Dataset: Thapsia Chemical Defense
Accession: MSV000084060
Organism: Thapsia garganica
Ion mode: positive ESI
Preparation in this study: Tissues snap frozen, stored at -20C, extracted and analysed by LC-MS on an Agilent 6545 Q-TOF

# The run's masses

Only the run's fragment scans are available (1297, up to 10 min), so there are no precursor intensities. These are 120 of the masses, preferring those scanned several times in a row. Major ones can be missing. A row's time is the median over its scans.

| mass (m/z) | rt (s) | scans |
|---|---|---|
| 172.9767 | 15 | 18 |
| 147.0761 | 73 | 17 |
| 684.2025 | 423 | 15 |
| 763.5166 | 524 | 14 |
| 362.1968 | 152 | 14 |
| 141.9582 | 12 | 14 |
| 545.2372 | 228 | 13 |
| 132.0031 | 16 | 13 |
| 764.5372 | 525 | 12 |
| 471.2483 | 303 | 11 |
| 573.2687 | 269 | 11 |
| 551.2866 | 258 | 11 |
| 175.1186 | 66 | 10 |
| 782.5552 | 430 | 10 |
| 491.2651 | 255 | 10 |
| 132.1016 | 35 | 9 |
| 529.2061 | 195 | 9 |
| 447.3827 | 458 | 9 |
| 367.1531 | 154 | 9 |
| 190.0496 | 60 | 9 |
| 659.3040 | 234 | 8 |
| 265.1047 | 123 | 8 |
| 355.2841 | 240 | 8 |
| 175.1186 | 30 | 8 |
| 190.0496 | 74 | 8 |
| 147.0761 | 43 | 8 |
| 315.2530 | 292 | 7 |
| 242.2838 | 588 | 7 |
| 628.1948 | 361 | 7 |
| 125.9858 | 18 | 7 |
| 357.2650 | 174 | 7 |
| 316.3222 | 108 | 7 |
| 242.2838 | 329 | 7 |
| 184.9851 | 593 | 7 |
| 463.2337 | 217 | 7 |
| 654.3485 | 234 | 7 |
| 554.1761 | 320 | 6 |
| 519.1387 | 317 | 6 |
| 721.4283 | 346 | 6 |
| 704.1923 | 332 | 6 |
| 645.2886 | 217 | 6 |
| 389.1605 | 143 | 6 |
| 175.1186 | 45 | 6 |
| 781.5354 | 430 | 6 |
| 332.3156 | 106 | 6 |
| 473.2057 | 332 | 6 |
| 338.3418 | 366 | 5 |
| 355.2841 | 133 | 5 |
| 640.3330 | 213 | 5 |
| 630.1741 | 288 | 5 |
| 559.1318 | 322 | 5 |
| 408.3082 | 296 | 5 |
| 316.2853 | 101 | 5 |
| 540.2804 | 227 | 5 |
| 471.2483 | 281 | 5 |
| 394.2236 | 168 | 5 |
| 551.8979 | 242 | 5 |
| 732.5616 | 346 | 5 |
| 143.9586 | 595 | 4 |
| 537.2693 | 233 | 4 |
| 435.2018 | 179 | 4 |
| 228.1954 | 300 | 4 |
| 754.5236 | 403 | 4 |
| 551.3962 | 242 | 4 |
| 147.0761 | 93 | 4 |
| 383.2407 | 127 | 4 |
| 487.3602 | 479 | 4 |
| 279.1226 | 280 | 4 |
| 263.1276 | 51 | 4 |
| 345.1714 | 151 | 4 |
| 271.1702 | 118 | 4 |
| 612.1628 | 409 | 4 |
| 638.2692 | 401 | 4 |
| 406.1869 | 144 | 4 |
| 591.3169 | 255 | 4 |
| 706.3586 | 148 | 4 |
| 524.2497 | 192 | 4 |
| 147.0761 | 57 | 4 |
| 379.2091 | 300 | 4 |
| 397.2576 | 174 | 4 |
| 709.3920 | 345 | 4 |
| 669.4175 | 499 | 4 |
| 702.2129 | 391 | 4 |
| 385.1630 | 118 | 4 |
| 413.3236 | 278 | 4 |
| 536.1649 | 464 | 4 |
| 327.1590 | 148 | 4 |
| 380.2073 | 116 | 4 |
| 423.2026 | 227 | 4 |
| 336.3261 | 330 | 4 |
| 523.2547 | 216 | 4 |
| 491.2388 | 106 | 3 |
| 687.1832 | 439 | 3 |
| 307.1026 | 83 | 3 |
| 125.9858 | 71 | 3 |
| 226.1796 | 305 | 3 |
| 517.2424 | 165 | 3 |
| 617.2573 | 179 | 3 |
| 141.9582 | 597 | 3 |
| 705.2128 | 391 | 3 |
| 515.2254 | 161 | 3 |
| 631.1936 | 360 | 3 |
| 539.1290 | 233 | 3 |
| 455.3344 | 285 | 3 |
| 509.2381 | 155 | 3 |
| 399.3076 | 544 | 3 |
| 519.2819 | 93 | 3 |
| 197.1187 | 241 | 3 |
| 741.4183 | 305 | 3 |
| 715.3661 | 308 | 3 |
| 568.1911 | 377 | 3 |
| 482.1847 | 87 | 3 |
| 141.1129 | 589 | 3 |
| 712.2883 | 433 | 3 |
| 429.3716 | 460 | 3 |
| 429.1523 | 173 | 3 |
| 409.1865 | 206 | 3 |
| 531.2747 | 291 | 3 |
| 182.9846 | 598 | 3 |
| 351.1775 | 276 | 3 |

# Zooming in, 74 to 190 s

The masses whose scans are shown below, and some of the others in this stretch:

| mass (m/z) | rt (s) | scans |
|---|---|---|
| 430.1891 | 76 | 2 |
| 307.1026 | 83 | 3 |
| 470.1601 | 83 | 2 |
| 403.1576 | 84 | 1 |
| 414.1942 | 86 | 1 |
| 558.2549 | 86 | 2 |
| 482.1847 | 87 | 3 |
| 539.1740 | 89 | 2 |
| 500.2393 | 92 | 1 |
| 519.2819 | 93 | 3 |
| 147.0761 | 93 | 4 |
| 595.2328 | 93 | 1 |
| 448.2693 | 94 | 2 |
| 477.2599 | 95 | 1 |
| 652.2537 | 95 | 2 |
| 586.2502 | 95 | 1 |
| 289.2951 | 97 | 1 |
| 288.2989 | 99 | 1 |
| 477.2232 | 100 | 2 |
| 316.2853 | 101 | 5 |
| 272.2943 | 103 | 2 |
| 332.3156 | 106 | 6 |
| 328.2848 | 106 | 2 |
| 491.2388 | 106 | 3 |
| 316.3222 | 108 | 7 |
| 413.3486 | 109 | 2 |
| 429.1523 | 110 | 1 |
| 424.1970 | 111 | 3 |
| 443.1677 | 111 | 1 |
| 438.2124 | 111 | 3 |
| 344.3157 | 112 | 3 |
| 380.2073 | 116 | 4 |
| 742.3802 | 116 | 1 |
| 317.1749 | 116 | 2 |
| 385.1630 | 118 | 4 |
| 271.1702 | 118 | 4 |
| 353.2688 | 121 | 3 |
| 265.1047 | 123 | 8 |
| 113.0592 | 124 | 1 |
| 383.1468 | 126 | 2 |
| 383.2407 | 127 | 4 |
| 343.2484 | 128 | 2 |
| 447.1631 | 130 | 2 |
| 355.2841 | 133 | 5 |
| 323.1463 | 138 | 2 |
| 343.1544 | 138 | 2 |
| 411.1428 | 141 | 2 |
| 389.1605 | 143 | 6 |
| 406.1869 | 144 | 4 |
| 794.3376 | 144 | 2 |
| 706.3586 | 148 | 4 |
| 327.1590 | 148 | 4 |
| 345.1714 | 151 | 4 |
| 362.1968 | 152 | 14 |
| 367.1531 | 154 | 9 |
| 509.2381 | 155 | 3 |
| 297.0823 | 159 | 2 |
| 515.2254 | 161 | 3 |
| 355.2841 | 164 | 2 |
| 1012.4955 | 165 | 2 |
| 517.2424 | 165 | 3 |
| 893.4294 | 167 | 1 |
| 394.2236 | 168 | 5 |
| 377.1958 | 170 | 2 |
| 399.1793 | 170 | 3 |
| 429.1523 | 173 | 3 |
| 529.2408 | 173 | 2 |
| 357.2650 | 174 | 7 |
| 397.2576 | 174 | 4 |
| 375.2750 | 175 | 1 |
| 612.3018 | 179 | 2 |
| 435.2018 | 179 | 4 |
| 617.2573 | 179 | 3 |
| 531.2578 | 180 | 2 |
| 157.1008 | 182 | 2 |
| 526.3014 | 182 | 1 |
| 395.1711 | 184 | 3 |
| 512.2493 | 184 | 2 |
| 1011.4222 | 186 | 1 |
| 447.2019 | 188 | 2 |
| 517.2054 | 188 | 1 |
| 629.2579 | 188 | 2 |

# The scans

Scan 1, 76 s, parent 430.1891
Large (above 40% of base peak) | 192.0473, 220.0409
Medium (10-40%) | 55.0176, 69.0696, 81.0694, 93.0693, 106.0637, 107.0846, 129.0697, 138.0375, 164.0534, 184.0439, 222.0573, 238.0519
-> Candidate ion formulas, none certain: C20H32NO7S+, score 0.68. Under C20H32NO7S+: fragment formulas: 238.0519 C11H12NO3S+, 222.0573 C11H12NO2S+, 220.0409 C11H10NO2S+, 192.0473 C10H10NOS+, 184.0439 C4H10NO7+, 164.0534 C9H10NS+, 129.0697 C10H9+, 107.0846 C8H11+, 93.0693 C7H9+, 81.0694 C6H9+, 69.0696 C5H9+, 55.0176 C3H3O+.

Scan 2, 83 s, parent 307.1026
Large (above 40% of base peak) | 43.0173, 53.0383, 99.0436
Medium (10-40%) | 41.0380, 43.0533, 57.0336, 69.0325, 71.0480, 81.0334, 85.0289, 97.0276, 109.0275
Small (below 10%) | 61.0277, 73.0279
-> The ion is C12H19O9+. This scan alone may not settle the call. (p = 0.98).
Fragment ions: 109.0275 C6H5O2+; 99.0436 C5H7O2+; 97.0276 C5H5O2+; 85.0289 C4H5O2+; 81.0334 C5H5O+; 73.0279 C3H5O2+; 71.0480 C4H7O+; 69.0325 C4H5O+; 61.0277 C2H5O2+; 57.0336 C3H5O+; 53.0383 C4H5+; 43.0533 C3H7+; 43.0173 C2H3O+; 41.0380 C3H5+

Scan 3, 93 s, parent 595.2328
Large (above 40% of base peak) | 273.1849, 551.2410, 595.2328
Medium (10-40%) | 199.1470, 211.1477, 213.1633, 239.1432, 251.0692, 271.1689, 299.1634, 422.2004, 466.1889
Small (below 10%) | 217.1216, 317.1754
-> Tentative composition C27H40NaO13+. This scan alone may not settle the call. (p = 0.57).
Fragment ions: 595.2328 C27H40NaO13+ precursor; 317.1754 C19H25O4+; 299.1634 C19H23O3+; 273.1849 C18H25O2+; 271.1689 C18H23O2+; 251.0692 C16H11O3+; 239.1432 C17H19O+; 217.1216 C14H17O2+; 213.1633 C16H21+; 211.1477 C16H19+; 199.1470 C15H19+

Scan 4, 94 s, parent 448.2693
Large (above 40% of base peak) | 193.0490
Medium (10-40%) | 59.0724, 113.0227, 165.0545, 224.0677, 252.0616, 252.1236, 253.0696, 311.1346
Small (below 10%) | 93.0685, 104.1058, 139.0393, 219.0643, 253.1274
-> Tentative composition C25H38NO6+. (p = 0.78).
Fragment ions: 311.1346 C15H21NO6+•; 253.0696 C12H13O6+; 252.1236 C13H18NO4+; 252.0616 C12H12O6+•; 224.0677 C11H12O5+•; 219.0643 C12H11O4+; 193.0490 C10H9O4+; 165.0545 C9H9O3+; 139.0393 C7H7O3+; 113.0227 C5H5O3+; 104.1058 C5H14NO+

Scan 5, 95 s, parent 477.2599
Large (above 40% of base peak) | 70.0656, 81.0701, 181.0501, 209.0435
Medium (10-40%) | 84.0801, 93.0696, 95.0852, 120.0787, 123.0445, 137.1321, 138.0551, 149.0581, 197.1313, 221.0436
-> By mass alone: 138.0551 C7H8NO2+, 137.1321 C10H17+, 123.0445 C7H7O2+, 95.0852 C7H11+, 93.0696 C7H9+, 84.0801 C5H10N+, 81.0701 C6H9+, 70.0656 C4H8N+. Commonly read as 84.0801 (lysine or pipecolate immonium), 70.0656 (proline immonium), though other structures fit.

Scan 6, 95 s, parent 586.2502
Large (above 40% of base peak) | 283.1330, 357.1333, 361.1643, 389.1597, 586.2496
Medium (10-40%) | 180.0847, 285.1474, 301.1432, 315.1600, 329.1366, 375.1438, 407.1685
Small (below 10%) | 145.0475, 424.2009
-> Tentative composition C27H40NO13+. (p = 0.71).
Fragment ions: 586.2496 C27H40NO13+ precursor; 407.1685 C21H27O8+; 389.1597 C21H25O7+; 375.1438 C20H23O7+; 361.1643 C20H25O6+; 329.1366 C19H21O5+; 315.1600 C19H23O4+; 301.1432 C18H21O4+; 285.1474 C18H21O3+; 283.1330 C18H19O3+

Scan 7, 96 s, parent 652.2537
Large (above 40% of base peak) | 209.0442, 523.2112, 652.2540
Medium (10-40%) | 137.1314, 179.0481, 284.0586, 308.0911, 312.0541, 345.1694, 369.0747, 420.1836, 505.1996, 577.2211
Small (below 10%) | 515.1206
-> Tentative composition C30H42N3O11S+. This scan alone may not settle the call. (p = 0.79).
Fragment ions: 652.2540 C30H42N3O11S+ precursor; 577.2211 C28H37N2O9S+ (C2H5NO2 lost); 523.2112 C25H35N2O8S+; 515.1206 C20H25N3O11S+•; 505.1996 C25H33N2O7S+; 369.0747 C15H17N2O7S+; 284.0586 C12H14NO5S+; 209.0442 C10H9O5+; 137.1314 C10H17+

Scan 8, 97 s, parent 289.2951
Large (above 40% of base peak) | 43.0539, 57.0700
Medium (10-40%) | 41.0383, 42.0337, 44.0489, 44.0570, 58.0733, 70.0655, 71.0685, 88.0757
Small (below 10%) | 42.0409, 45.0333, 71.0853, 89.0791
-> Candidate ion formulas, none certain: C15H37N4O+, score 0.09. By mass alone: 88.0757 C4H10NO+, 71.0853 C5H11+, 70.0655 C4H8N+, 57.0700 C4H9+, 45.0333 C2H5O+, 44.0489 C2H6N+, 43.0539 C3H7+, 42.0337 C2H4N+, 41.0383 C3H5+. Commonly read as 70.0655 (proline immonium), though other structures fit.

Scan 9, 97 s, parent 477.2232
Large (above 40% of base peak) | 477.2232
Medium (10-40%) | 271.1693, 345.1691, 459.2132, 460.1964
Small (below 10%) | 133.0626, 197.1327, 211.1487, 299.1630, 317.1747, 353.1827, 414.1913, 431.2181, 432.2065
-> C24H33N2O8+; most likely C24H32N2O8 as [M+H]+. No structure assigned. (p = 0.82).
Fragment ions: 477.2232 C24H33N2O8+ precursor; 460.1964 C24H30NO8+ (NH3 lost); 459.2132 C24H31N2O7+ (H2O lost); 431.2181 C23H31N2O6+ (CH2O2 lost); 414.1913 C23H28NO6+ (CH5NO2 lost); 345.1691 C20H25O5+; 317.1747 C19H25O4+; 299.1630 C19H23O3+; 271.1693 C18H23O2+; 211.1487 C16H19+; 197.1327 C15H17+

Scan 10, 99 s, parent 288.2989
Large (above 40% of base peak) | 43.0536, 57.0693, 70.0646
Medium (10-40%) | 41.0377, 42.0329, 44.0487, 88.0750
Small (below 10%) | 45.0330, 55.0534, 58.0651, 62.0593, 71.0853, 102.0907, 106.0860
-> By mass alone: 88.0750 C4H10NO+, 71.0853 C5H11+, 70.0646 C4H8N+, 57.0693 C4H9+, 45.0330 C2H5O+, 44.0487 C2H6N+, 43.0536 C3H7+, 42.0329 C2H4N+, 41.0377 C3H5+. Commonly read as 70.0646 (proline immonium), though other structures fit.

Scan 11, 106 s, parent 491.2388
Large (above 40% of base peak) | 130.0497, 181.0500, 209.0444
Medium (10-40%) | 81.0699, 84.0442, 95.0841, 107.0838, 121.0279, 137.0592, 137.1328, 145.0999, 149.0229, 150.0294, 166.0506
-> C25H35N2O8+; most likely C25H34N2O8 as [M+H]+. No structure assigned. (p = 0.77). Class: Carboxylic acids and derivatives.
Fragment ions: 209.0444 C10H9O5+; 181.0500 C9H9O4+; 149.0229 C8H5O3+; 145.0999 C11H13+; 137.1328 C10H17+; 137.0592 C8H9O2+; 130.0497 C5H8NO3+; 121.0279 C7H5O2+; 84.0442 C4H6NO+; 81.0699 C6H9+

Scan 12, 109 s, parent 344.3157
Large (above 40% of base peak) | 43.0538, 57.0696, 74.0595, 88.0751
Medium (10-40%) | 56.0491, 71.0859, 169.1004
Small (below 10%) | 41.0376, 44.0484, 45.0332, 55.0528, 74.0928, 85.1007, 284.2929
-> C20H42NO3+; most likely C20H41NO3 as [M+H]+. No structure assigned. (p = 0.82).
Fragment ions: 88.0751 C4H10NO+; 85.1007 C6H13+; 74.0595 C3H8NO+; 71.0859 C5H11+; 57.0696 C4H9+; 56.0491 C3H6N+; 45.0332 C2H5O+; 44.0484 C2H6N+; 43.0538 C3H7+; 41.0376 C3H5+

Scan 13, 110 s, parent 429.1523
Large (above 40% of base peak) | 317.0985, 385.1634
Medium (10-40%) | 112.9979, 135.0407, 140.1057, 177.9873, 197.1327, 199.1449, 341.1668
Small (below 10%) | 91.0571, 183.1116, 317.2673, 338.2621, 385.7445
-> Tentative composition C21H26NaO8+. (p = 0.53).
Fragment ions: 385.1634 C20H26NaO6+ (CO2 lost); 317.0985 C15H18NaO6+; 197.1327 C15H17+; 135.0407 C6H8NaO2+

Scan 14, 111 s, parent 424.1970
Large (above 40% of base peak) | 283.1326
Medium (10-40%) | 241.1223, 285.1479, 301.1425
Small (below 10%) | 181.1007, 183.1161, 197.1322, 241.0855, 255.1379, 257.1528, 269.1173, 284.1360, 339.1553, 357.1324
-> Reads as metal adduct ion. (p = 0.78)

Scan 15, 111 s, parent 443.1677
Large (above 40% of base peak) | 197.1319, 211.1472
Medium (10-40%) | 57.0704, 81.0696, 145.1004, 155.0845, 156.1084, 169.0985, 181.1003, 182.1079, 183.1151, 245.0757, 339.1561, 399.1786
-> Tentative composition C22H28NaO8+. (p = 0.76).
Fragment ions: 399.1786 C21H28NaO6+ (CO2 lost); 339.1561 C19H24NaO4+; 211.1472 C16H19+; 197.1319 C15H17+; 182.1079 C14H14+•; 181.1003 C14H13+; 155.0845 C12H11+; 145.1004 C11H13+; 81.0696 C6H9+; 57.0704 C4H9+

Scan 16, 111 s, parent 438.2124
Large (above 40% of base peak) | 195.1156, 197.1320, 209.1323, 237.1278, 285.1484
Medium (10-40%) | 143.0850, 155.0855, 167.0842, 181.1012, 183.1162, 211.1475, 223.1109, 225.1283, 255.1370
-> C22H32NO8+; most likely C22H28O8 as [M+NH4]+. No structure assigned. (p = 0.93).
Fragment ions: 285.1484 C18H21O3+; 255.1370 C17H19O2+; 237.1278 C17H17O+; 223.1109 C16H15O+; 211.1475 C16H19+; 209.1323 C16H17+; 197.1320 C15H17+; 195.1156 C15H15+; 183.1162 C14H15+; 181.1012 C14H13+; 167.0842 C13H11+; 155.0855 C12H11+; 143.0850 C11H11+

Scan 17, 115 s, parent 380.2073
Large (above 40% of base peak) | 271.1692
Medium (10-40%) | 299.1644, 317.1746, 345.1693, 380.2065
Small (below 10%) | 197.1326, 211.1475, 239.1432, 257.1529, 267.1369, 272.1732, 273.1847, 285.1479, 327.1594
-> C20H30NO6+; most likely C20H26O6 as [M+NH4]+. No structure assigned. (p = 0.70).
Candidates for C20H26O6 [M+NH4]+, with the chance of each: C=CC1(C)CCC2C(C)(C)C3C=C(CC(=O)OC)C2(OC3=O)C1C(=O)O, p=0.16; gibberellin A25, C=C1CC23CC1CCC2C1(C(=O)O)CCCC(C)(C(=O)O)C1C3C(=O)O, p=0.09; C=C1CC23CC1CCC2C12CC(OC)C(O)C(C)(C(=O)O1)C2C3C(=O)O, p=0.07; other, p=0.68
Fragment ions: 380.2065 C20H30NO6+ precursor; 345.1693 C20H25O5+ (H2O + NH3 lost); 317.1746 C19H25O4+ (CH5NO2 lost); 299.1644 C19H23O3+; 271.1692 C18H23O2+; 239.1432 C17H19O+; 211.1475 C16H19+; 197.1326 C15H17+

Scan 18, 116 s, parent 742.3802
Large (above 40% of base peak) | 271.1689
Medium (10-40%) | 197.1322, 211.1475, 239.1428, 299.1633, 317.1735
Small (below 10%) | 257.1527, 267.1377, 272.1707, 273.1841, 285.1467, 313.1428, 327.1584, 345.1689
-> Comes out with scan 17, and the two masses fit one molecule, C20H26O6, as [M+NH4]+ there and [2M+NH4]+ here. Without that clue: Candidate ion formulas, none certain: C40H56NO12+, score 0.24.

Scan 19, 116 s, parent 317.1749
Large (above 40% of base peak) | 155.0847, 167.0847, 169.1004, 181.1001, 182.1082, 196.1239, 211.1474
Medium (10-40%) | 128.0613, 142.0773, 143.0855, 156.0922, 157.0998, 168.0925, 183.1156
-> The ion is C19H25O4+. (p = 0.99).
Fragment ions: 211.1474 C16H19+; 196.1239 C15H16+•; 183.1156 C14H15+; 182.1082 C14H14+•; 181.1001 C14H13+; 169.1004 C13H13+; 168.0925 C13H12+•; 167.0847 C13H11+; 156.0922 C12H12+•; 155.0847 C12H11+; 143.0855 C11H11+; 142.0773 C11H10+•; 128.0613 C10H8+•

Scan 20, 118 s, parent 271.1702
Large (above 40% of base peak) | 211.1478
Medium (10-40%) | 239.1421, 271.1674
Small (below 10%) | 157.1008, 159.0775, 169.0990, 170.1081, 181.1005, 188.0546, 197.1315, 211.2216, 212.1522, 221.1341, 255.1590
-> Tentative composition C18H23O2+. (p = 0.66).
Fragment ions: 271.1674 C18H23O2+ precursor; 239.1421 C17H19O+ (CH4O lost); 211.1478 C16H19+ (C2H4O2 lost); 197.1315 C15H17+ (C3H6O2 lost)

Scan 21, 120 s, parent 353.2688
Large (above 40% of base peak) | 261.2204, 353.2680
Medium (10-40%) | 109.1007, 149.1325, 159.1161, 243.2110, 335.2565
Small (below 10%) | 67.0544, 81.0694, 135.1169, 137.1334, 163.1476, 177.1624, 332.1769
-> A weak lead: MG 18:3, C21H36O4, [M+H]+. (p = 0.50).
Fragment ions: 353.2680 C21H37O4+ precursor; 335.2565 C21H35O3+ (H2O lost); 261.2204 C18H29O+ (C3H8O3 lost); 243.2110 C18H27+; 177.1624 C13H21+; 163.1476 C12H19+; 159.1161 C12H15+; 149.1325 C11H17+; 135.1169 C10H15+; 109.1007 C8H13+; 81.0694 C6H9+; 67.0544 C5H7+

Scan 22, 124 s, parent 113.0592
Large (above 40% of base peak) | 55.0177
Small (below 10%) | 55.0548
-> The ion is C6H9O2+. This scan alone may not settle the call. (p = 0.91).
Fragment ions: 55.0548 C4H7+ (C2H2O2 lost); 55.0177 C3H3O+ (C3H6O lost)

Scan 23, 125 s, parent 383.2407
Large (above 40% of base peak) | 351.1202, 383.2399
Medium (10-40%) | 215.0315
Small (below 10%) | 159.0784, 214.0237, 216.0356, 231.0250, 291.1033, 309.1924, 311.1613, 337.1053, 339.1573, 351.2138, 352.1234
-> The ion is C19H36NaO6+. This ion alone may not settle the call. Much of the strong signal is not assigned to this ion.

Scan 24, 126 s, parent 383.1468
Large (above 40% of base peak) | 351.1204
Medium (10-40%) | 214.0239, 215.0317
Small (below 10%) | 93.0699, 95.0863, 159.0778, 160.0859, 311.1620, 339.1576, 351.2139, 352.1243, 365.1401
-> C20H24NaO6+; most likely C20H24O6 as [M+Na]+. No structure assigned. (p = 0.97).
Fragment ions: 351.1204 C19H20NaO5+ (CH4O lost); 215.0317 C10H8NaO4+; 214.0239 C10H7NaO4+•

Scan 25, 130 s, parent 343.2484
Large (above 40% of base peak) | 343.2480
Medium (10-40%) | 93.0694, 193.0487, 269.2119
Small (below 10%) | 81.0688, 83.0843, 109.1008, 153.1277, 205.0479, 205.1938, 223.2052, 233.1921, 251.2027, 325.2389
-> C19H35O5+; most likely C19H34O5 as [M+H]+. No structure assigned. This scan alone may not settle the call. (p = 0.81).
Fragment ions: 343.2480 C19H35O5+ precursor; 269.2119 C16H29O3+ (C3H6O2 lost); 223.2052 C15H27O+; 205.1938 C15H25+; 153.1277 C10H17O+; 109.1008 C8H13+; 93.0694 C7H9+; 81.0688 C6H9+

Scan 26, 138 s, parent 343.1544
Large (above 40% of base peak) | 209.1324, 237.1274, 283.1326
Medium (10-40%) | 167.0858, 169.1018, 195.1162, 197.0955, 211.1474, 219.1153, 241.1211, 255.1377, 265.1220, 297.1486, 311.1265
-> The ion is C20H23O5+. (p = 1.00).
Fragment ions: 311.1265 C19H19O4+ (CH4O lost); 297.1486 C19H21O3+ (CH2O2 lost); 283.1326 C18H19O3+ (C2H4O2 lost); 265.1220 C18H17O2+ (C2H6O3 lost); 255.1377 C17H19O2+ (C3H4O3 lost); 241.1211 C16H17O2+; 237.1274 C17H17O+; 219.1153 C17H15+; 211.1474 C16H19+; 209.1324 C16H17+; 197.0955 C14H13O+; 195.1162 C15H15+; 167.0858 C13H11+

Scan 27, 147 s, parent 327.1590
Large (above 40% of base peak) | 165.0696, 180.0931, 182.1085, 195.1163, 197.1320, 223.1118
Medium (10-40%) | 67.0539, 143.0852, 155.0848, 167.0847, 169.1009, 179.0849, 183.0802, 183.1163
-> Tentative composition C20H23O4+. This ion alone may not settle the call. (p = 0.72).
Fragment ions: 223.1118 C16H15O+; 197.1320 C15H17+; 195.1163 C15H15+; 183.1163 C14H15+; 183.0802 C13H11O+; 182.1085 C14H14+•; 180.0931 C14H12+•; 179.0849 C14H11+; 169.1009 C13H13+; 167.0847 C13H11+; 165.0696 C13H9+; 155.0848 C12H11+; 143.0852 C11H11+; 67.0539 C5H7+

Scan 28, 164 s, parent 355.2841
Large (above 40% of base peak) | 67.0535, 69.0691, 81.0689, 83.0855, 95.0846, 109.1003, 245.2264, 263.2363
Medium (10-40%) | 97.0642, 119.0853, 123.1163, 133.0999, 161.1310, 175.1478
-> C21H39O4+; most likely C21H38O4 as [M+H]+. No structure assigned. (p = 0.96).
Fragment ions: 263.2363 C18H31O+ (C3H8O3 lost); 245.2264 C18H29+; 175.1478 C13H19+; 133.0999 C10H13+; 123.1163 C9H15+; 119.0853 C9H11+; 109.1003 C8H13+; 97.0642 C6H9O+; 95.0846 C7H11+; 83.0855 C6H11+; 81.0689 C6H9+; 69.0691 C5H9+; 67.0535 C5H7+

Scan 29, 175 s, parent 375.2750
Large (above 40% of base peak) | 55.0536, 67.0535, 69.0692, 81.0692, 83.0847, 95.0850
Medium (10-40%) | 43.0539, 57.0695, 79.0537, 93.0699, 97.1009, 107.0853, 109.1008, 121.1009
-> C20H39O6+; most likely C20H38O6 as [M+H]+. No structure assigned. (p = 0.93).
Fragment ions: 121.1009 C9H13+; 109.1008 C8H13+; 107.0853 C8H11+; 97.1009 C7H13+; 95.0850 C7H11+; 93.0699 C7H9+; 83.0847 C6H11+; 81.0692 C6H9+; 79.0537 C6H7+; 69.0692 C5H9+; 67.0535 C5H7+; 57.0695 C4H9+; 55.0536 C4H7+; 43.0539 C3H7+

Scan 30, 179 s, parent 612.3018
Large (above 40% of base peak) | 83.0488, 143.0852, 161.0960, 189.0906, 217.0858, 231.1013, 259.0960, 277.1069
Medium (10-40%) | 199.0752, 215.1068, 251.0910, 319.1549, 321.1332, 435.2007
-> C30H46NO12+; most likely C30H42O12 as [M+NH4]+. No structure assigned. (p = 0.96). Class: Carboxylic acids and derivatives.
Candidates for C30H42O12 [M+NH4]+, with the chance of each: CC=C(C)C(=O)OC1C(C)=C2C(C1OC(=O)CCC)C(C)(OC(C)=O)CC(OC(=O)CCC)C1(O)C2OC(=O)C1(C)O, p=0.43; other, p=0.57
Fragment ions: 435.2007 C23H31O8+; 321.1332 C17H21O6+; 319.1549 C18H23O5+; 277.1069 C15H17O5+; 259.0960 C15H15O4+; 251.0910 C13H15O5+; 231.1013 C14H15O3+; 217.0858 C13H13O3+; 215.1068 C14H15O2+; 199.0752 C13H11O2+; 189.0906 C12H13O2+; 161.0960 C11H13O+; 143.0852 C11H11+; 83.0488 C5H7O+

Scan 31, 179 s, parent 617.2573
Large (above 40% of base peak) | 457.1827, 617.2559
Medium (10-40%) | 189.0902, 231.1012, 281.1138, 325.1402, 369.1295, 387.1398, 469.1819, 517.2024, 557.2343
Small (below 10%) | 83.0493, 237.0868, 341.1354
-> Appears at about the same time as scan 30, and the two masses fit one molecule, C30H42O12, as [M+NH4]+ there and [M+Na]+ here. [M+Na]+ of C30H42O12, probably CC=C(C)C(=O)OC1C(C)=C2C(C1OC(=O)CCC)C(C)(OC(C)=O)CC(OC(=O)CCC)C1(O)C2OC(=O)C1(C)O. (p = 0.71).
Candidates for C30H42O12 [M+Na]+, with the chance of each: CC=C(C)C(=O)OC1C(C)=C2C(C1OC(=O)CCC)C(C)(OC(C)=O)CC(OC(=O)CCC)C1(O)C2OC(=O)C1(C)O, p=0.71; other, p=0.29
Fragment ions: 617.2559 C30H42NaO12+ precursor; 557.2343 C28H38NaO10+ (C2H4O2 lost); 517.2024 C25H34NaO10+; 469.1819 C24H30NaO8+; 387.1398 C19H24NaO7+; 369.1295 C19H22NaO6+; 341.1354 C18H22NaO5+; 325.1402 C18H22NaO4+; 281.1138 C16H18NaO3+; 237.0868 C14H14NaO2+; 231.1012 C14H15O3+; 189.0902 C12H13O2+; 83.0493 C5H7O+ (*C(=O)C(C)=CC)

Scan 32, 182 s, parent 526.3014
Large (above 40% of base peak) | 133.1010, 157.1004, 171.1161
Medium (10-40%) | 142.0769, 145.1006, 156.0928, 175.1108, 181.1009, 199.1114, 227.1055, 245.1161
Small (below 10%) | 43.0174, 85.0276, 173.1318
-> C27H44NO9+; most likely C27H40O9 as [M+NH4]+. No structure assigned. (p = 0.95).
Fragment ions: 245.1161 C15H17O3+; 227.1055 C15H15O2+; 199.1114 C14H15O+; 181.1009 C14H13+; 175.1108 C12H15O+; 173.1318 C13H17+; 171.1161 C13H15+; 157.1004 C12H13+; 156.0928 C12H12+•; 145.1006 C11H13+; 142.0769 C11H10+•; 133.1010 C10H13+; 85.0276 C4H5O2+; 43.0174 C2H3O+

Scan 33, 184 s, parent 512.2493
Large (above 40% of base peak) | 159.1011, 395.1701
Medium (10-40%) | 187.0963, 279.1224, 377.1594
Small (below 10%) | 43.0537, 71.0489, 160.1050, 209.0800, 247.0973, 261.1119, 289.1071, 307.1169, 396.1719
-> C25H38NO10+; most likely C25H34O10 as [M+NH4]+. No structure assigned. (p = 0.97). Class: Benzodioxoles.
Candidates for C25H34O10 [M+NH4]+, with the chance of each: CC=C(C)C(=O)OC(c1cc(OC)c2c(c1)OCO2)C(C)OC(=O)C(C)(O)C(C)OC(=O)CCC, p=0.14; other, p=0.86
Fragment ions: 395.1701 C20H27O8+; 377.1594 C20H25O7+; 279.1224 C15H19O5+; 209.0800 C11H13O4+; 187.0963 C9H15O4+; 159.1011 C8H15O3+; 71.0489 C4H7O+

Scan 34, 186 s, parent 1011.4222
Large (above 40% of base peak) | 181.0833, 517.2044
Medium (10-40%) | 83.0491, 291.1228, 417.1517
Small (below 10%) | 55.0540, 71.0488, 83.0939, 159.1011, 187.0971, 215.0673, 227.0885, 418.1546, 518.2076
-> Appears at about the same time as scan 33, and together they fit one molecule, C25H34O10, as [M+NH4]+ there and [2M+Na]+ here. So this ion is probably C50H68NaO20+.
Fragment ions: 291.1228 C16H19O5+; 181.0833 C8H14NaO3+; 159.1011 C8H15O3+; 83.0491 C5H7O+

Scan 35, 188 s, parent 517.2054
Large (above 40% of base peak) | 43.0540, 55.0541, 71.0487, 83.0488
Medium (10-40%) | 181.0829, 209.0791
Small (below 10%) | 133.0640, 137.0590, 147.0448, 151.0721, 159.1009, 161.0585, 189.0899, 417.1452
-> Elutes with scan 33, and the two masses fit one molecule, C25H34O10, as [M+NH4]+ there and [M+Na]+ here. Tentatively CC=C(C)C(=O)OC(c1cc(OC)c2c(c1)OCO2)C(C)OC(=O)C(C)(O)C(C)OC(=O)CCC (C25H34O10, [M+Na]+). (p = 0.56).
Candidates for C25H34O10 [M+Na]+, with the chance of each: CC=C(C)C(=O)OC(c1cc(OC)c2c(c1)OCO2)C(C)OC(=O)C(C)(O)C(C)OC(=O)CCC, p=0.56; other, p=0.44
Fragment ions: 189.0899 C12H13O2+; 181.0829 C8H14NaO3+; 161.0585 C10H9O2+; 159.1009 C8H15O3+; 151.0721 C7H12NaO2+; 137.0590 C8H9O2+; 133.0640 C9H9O+; 83.0488 C5H7O+; 71.0487 C4H7O+; 55.0541 C4H7+; 43.0540 C3H7+

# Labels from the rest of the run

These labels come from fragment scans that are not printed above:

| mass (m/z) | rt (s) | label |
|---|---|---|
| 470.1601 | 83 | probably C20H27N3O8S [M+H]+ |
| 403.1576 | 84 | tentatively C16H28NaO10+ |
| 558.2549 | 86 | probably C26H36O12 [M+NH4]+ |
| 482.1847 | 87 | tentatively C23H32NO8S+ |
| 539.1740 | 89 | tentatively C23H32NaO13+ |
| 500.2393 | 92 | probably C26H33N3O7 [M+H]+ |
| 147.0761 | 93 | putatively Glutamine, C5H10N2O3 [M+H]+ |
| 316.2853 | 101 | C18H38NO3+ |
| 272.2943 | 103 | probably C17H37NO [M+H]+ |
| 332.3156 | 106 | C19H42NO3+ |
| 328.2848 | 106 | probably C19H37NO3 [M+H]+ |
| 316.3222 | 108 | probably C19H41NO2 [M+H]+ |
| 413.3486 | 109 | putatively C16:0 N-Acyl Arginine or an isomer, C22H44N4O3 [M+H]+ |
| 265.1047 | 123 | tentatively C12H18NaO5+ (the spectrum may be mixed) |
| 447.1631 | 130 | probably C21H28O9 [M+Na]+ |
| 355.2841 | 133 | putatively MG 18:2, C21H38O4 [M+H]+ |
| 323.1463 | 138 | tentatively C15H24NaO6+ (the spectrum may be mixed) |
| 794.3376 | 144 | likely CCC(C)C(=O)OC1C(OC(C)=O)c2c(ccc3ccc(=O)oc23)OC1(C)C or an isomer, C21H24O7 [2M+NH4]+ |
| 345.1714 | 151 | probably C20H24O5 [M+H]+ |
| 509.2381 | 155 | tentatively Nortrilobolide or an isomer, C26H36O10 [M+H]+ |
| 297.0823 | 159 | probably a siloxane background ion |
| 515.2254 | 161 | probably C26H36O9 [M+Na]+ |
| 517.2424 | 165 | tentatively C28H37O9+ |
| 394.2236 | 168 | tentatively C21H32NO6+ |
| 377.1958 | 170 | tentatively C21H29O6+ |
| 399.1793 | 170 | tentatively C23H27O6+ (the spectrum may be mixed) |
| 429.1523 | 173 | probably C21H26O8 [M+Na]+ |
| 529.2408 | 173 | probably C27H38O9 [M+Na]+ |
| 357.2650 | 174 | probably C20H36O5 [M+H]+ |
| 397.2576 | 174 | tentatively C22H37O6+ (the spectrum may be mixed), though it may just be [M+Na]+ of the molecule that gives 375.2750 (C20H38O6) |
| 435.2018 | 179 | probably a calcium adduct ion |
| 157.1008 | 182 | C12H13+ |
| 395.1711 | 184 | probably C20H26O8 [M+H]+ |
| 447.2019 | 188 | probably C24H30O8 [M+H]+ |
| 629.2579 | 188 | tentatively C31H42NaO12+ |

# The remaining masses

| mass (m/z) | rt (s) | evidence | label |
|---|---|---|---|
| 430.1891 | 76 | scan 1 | unassigned |
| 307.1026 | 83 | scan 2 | probably C12H19O9+ |
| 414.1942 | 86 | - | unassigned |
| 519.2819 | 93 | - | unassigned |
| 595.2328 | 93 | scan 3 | tentatively C27H40NaO13+ |
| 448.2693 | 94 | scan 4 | tentatively C25H38NO6+ |
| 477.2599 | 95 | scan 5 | unassigned |
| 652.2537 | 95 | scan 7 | tentatively C30H42N3O11S+ |
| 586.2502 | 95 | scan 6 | tentatively C27H40NO13+ |
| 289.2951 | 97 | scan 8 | unassigned |
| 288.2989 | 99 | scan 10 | unassigned |
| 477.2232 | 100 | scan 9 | probably C24H32N2O8 [M+H]+ |
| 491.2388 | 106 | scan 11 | probably C25H34N2O8 [M+H]+ |
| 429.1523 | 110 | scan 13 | tentatively C21H26NaO8+ |
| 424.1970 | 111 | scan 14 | probably a metal adduct ion |
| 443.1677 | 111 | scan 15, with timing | probably [M+Na]+ of the molecule that gives 438.2124 (C22H28O8) |
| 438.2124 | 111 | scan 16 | probably C22H28O8 [M+NH4]+ |
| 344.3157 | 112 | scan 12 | probably C20H41NO3 [M+H]+ |
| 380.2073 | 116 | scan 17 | probably C20H26O6 [M+NH4]+ |
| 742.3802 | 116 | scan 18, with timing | probably [2M+NH4]+ of the molecule that gives 380.2073 (C20H26O6) |
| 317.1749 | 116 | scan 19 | C19H25O4+ |
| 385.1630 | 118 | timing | probably [M+Na]+ of the molecule that gives 380.2073 (C20H26O6) |
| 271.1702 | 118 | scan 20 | tentatively C18H23O2+ |
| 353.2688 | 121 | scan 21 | tentatively MG 18:3, C21H36O4 [M+H]+ |
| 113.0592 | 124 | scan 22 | probably C6H9O2+ |
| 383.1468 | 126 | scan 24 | probably C20H24O6 [M+Na]+ |
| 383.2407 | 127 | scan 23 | probably C19H36NaO6+ (the spectrum may be mixed) |
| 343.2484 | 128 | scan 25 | probably C19H34O5 [M+H]+ |
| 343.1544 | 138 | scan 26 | C20H23O5+ |
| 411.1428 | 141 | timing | probably [M+Na]+ of the molecule that gives 794.3376 (C21H24O7) |
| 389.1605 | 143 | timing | probably [M+H]+ of the molecule that gives 794.3376 (C21H24O7) |
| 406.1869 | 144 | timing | probably [M+NH4]+ of the molecule that gives 794.3376 (C21H24O7) |
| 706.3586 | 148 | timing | probably [2M+NH4]+ of the molecule that gives 345.1714 (C20H24O5) |
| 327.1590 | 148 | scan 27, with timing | probably [M+H-H2O]+ of the molecule that gives 345.1714 (C20H24O5) |
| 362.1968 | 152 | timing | probably [M+NH4]+ of the molecule that gives 345.1714 (C20H24O5) |
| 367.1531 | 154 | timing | probably [M+Na]+ of the molecule that gives 345.1714 (C20H24O5) |
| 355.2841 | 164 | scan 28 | probably C21H38O4 [M+H]+ |
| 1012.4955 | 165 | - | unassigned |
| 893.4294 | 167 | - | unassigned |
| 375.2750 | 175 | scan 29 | probably C20H38O6 [M+H]+ |
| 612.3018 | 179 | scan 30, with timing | probably [M+NH4]+ of the molecule that gives 617.2573 (C30H42O12) |
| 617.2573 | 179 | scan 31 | likely CC=C(C)C(=O)OC1C(C)=C2C(C1OC(=O)CCC)C(C)(OC(C)=O)CC(OC(=O)CCC)C1(O)C2OC(=O)C1(C)O, C30H42O12 [M+Na]+ |
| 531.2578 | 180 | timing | probably [M+Na]+ of the molecule that gives 526.3014 (C27H40O9) |
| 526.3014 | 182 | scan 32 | probably C27H40O9 [M+NH4]+ |
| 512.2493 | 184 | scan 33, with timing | probably [M+NH4]+ of the molecule that gives 517.2054 (C25H34O10) |
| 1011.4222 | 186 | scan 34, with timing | probably [2M+Na]+ of the molecule that gives 517.2054 (C25H34O10) |
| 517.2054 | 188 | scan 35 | tentatively CC=C(C)C(=O)OC(c1cc(OC)c2c(c1)OCO2)C(C)OC(=O)C(C)(O)C(C)OC(=O)CCC, C25H34O10 [M+Na]+ |

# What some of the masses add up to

- At 111 s, 2 masses probably come from one molecule, C22H28O8: 438.2124 [M+NH4]+ and 443.1677 [M+Na]+.
- At 116 s, 3 masses probably come from one molecule, C20H26O6: 380.2073 [M+NH4]+, 385.1630 [M+Na]+ and 742.3802 [2M+NH4]+.
- At 144 s, 4 masses probably come from one molecule, likely CCC(C)C(=O)OC1C(OC(C)=O)c2c(ccc3ccc(=O)oc23)OC1(C)C or an isomer (C21H24O7): 794.3376 [2M+NH4]+, 389.1605 [M+H]+, 411.1428 [M+Na]+ and 406.1869 [M+NH4]+.
- At 151 s, 5 masses probably come from one molecule, C20H24O5: 345.1714 [M+H]+, 367.1531 [M+Na]+, 362.1968 [M+NH4]+, 327.1590 [M+H-H2O]+ and 706.3586 [2M+NH4]+.
- At 179 s, 2 masses probably come from one molecule, likely CC=C(C)C(=O)OC1C(C)=C2C(C1OC(=O)CCC)C(C)(OC(C)=O)CC(OC(=O)CCC)C1(O)C2OC(=O)C1(C)O (C30H42O12): 617.2573 [M+Na]+ and 612.3018 [M+NH4]+.
- At 182 s, 2 masses probably come from one molecule, C27H40O9: 526.3014 [M+NH4]+ and 531.2578 [M+Na]+.
- At 188 s, 3 masses probably come from one molecule, tentatively CC=C(C)C(=O)OC(c1cc(OC)c2c(c1)OCO2)C(C)OC(=O)C(C)(O)C(C)OC(=O)CCC (C25H34O10): 517.2054 [M+Na]+, 512.2493 [M+NH4]+ and 1011.4222 [2M+Na]+.